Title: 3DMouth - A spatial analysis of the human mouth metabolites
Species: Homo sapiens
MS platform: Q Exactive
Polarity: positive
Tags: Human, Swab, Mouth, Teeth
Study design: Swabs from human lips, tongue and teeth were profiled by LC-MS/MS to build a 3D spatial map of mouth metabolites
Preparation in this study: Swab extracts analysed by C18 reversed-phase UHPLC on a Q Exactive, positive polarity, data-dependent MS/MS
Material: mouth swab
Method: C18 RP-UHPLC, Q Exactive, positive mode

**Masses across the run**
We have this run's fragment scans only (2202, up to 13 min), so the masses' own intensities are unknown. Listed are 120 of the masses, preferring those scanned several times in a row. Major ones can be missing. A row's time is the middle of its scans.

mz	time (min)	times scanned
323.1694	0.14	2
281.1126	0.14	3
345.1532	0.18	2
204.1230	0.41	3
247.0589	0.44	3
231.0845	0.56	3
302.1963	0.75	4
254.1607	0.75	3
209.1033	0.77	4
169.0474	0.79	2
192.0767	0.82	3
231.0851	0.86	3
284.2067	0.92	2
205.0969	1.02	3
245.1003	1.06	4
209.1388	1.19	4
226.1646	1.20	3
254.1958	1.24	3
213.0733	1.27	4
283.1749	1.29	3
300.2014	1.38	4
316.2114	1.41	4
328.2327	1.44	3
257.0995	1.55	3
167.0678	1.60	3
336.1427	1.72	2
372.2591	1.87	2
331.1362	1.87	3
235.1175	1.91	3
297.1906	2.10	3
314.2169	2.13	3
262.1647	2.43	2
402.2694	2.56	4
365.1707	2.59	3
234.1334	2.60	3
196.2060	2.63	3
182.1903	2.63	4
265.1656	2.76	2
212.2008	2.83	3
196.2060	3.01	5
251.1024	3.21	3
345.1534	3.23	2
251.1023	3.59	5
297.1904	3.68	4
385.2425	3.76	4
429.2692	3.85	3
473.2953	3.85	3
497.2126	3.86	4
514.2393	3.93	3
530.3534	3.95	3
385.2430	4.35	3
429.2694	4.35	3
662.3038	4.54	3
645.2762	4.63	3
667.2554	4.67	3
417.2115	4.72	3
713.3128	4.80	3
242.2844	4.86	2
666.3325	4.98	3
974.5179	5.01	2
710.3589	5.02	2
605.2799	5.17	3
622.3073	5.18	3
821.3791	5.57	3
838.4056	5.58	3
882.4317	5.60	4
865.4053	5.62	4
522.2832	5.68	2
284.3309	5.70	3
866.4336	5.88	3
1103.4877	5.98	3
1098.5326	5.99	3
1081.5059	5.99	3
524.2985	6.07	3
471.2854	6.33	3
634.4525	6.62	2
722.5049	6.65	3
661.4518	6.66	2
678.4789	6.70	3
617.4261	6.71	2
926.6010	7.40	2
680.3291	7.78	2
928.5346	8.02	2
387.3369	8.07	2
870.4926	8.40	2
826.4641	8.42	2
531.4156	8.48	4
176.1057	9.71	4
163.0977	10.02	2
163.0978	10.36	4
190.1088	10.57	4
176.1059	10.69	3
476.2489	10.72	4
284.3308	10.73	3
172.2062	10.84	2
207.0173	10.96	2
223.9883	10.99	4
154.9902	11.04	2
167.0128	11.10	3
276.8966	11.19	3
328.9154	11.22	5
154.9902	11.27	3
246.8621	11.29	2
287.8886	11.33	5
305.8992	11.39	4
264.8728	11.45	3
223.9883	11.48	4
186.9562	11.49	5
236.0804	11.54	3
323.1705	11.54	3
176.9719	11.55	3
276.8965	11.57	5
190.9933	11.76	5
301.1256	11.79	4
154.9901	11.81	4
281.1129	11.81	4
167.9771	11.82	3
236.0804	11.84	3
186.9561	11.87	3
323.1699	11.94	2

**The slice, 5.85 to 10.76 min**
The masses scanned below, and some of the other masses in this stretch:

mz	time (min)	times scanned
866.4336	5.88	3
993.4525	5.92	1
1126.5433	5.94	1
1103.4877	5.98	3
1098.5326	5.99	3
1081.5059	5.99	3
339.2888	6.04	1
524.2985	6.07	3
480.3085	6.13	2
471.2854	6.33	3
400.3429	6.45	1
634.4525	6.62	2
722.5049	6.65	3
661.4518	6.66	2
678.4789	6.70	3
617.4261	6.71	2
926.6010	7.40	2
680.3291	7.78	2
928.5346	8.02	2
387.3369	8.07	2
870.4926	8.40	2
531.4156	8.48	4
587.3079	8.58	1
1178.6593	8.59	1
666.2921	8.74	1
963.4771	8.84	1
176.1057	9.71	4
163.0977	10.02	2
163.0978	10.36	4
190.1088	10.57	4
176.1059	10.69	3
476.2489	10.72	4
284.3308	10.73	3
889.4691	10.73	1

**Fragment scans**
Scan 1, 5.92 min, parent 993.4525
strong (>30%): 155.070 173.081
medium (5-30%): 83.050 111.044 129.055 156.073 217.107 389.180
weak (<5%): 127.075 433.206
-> Small ions: 111.044 C6H7O2+, 83.050 C5H7O+. Formula: undetermined. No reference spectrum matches.

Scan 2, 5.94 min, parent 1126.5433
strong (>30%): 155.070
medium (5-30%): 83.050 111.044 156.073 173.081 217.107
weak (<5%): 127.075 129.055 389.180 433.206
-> Small ions: 111.044 C6H7O2+, 83.050 C5H7O+. Formula: undetermined. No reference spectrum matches.

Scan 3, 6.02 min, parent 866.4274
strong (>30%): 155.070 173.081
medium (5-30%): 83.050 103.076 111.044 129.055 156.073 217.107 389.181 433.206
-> Small ions: 111.044 C6H7O2+, 103.076 C5H11O2+, 83.050 C5H7O+. Formula: undetermined. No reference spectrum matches.

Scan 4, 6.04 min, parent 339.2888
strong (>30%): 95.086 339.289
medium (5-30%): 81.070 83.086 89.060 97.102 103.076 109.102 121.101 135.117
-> The ion is C21H39O3+. Possibly formed in the source.
Peak assignments:
m/z 81.070 C6H9+
m/z 83.086 C6H11+
m/z 95.086 C7H11+
m/z 97.102 C7H13+
m/z 103.076 C5H11O2+
m/z 109.102 C8H13+
m/z 121.101 C9H13+
m/z 135.117 C10H15+
m/z 339.289 C21H39O3+ (precursor)

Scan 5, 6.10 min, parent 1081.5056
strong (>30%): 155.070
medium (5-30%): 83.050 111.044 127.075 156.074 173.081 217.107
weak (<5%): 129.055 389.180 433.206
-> Ion formula probably C50H81O25+.
Peak assignments:
m/z 83.050 C5H7O+
m/z 111.044 C6H7O2+
m/z 127.075 C7H11O2+
m/z 129.055 C6H9O3+
m/z 173.081 C8H13O4+
m/z 217.107 C10H17O5+
m/z 389.180 C18H29O9+
m/z 433.206 C20H33O10+

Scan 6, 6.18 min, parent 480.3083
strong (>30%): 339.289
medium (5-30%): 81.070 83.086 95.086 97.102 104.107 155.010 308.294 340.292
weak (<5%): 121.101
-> [M+H]+ of LPE 18:1, C23H46NO7P (rule-based lipid annotation).
Peak assignments:
m/z 81.070 C6H9+
m/z 83.086 C6H11+
m/z 95.086 C7H11+
m/z 97.102 C7H13+
m/z 121.101 C9H13+
m/z 155.010 C3H8O5P+
m/z 308.294 C20H38NO+ (loss of C3H9O6P)
m/z 339.289 C21H39O3+ (loss of C2H8NO4P)

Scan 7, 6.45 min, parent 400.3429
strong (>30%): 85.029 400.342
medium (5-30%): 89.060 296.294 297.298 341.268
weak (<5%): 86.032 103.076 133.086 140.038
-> Level 3: CAR 16:0 | C23H45NO4 | [M+H]+. Branching and the place of the chain on the backbone are not determined.
Peak assignments:
m/z 85.029 C4H5O2+
m/z 103.076 C5H11O2+
m/z 296.294 C19H38NO+ (loss of C4H8O3)
m/z 341.268 C20H37O4+ (loss of C3H9N)
m/z 400.342 C23H46NO4+ (precursor)

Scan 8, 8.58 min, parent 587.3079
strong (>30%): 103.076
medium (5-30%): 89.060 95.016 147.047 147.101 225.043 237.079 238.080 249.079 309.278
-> Small ions: 103.076 C5H11O2+, 89.060 C4H9O2+. Formula: undetermined. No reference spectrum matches.

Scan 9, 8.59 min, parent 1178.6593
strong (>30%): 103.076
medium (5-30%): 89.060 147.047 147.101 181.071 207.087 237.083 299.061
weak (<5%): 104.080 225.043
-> Small ions: 103.076 C5H11O2+, 89.060 C4H9O2+. Formula: undetermined. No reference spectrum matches.

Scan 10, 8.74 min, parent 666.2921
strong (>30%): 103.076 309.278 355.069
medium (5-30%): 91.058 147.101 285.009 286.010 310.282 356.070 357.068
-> Small ions: 103.076 C5H11O2+. Formula: undetermined. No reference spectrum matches.

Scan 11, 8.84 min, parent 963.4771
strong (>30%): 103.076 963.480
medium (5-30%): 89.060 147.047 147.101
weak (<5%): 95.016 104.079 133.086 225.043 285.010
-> Small ions: 103.076 C5H11O2+, 89.060 C4H9O2+. Formula: undetermined. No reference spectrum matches.

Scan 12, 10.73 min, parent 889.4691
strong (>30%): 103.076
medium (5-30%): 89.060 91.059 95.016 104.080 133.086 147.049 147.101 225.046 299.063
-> Small ions: 103.076 C5H11O2+, 89.060 C4H9O2+. Formula: undetermined. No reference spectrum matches.

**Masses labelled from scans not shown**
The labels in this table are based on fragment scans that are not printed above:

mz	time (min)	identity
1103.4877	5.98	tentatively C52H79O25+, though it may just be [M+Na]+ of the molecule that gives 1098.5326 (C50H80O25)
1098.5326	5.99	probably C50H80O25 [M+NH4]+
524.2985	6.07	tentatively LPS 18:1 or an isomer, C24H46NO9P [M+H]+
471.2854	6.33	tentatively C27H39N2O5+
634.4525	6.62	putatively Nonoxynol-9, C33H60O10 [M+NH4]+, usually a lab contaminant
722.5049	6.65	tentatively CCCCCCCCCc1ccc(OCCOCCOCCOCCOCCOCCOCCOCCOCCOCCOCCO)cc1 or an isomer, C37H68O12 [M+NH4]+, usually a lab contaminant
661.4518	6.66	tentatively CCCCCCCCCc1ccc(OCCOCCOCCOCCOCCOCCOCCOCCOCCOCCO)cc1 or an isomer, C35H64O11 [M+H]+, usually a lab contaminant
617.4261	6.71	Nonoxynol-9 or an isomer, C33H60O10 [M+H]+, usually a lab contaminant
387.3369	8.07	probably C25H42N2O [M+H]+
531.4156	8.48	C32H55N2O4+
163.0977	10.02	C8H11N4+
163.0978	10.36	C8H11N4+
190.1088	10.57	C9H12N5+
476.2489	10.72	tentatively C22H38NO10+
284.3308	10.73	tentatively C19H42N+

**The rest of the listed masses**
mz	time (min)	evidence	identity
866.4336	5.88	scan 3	not assigned
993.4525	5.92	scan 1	not assigned
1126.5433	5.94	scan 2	not assigned
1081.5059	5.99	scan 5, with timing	probably [M+H]+ of the molecule that gives 1098.5326 (C50H80O25)
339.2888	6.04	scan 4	C21H39O3+
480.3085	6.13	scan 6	LPE 18:1, C23H46NO7P [M+H]+
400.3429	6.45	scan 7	CAR 16:0, C23H45NO4 [M+H]+
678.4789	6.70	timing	probably [M+NH4]+ of the molecule that gives 661.4518 (C35H64O11), usually a lab contaminant
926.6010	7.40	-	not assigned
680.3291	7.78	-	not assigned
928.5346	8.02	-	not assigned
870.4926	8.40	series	likely a PEG-type polymer or detergent, one of a series with steps of C2H4O
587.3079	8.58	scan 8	not assigned
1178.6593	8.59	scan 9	not assigned
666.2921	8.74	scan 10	not assigned
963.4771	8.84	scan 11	not assigned
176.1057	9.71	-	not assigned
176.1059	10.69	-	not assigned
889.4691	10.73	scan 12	not assigned

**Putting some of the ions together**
- At 5.99 min, 2 masses probably come from one molecule, C50H80O25: 1098.5326 [M+NH4]+ and 1081.5059 [M+H]+.
- At 6.66 min, 2 masses probably come from one molecule, tentatively CCCCCCCCCc1ccc(OCCOCCOCCOCCOCCOCCOCCOCCOCCOCCO)cc1 or an isomer (C35H64O11), usually a lab contaminant: 661.4518 [M+H]+ and 678.4789 [M+NH4]+.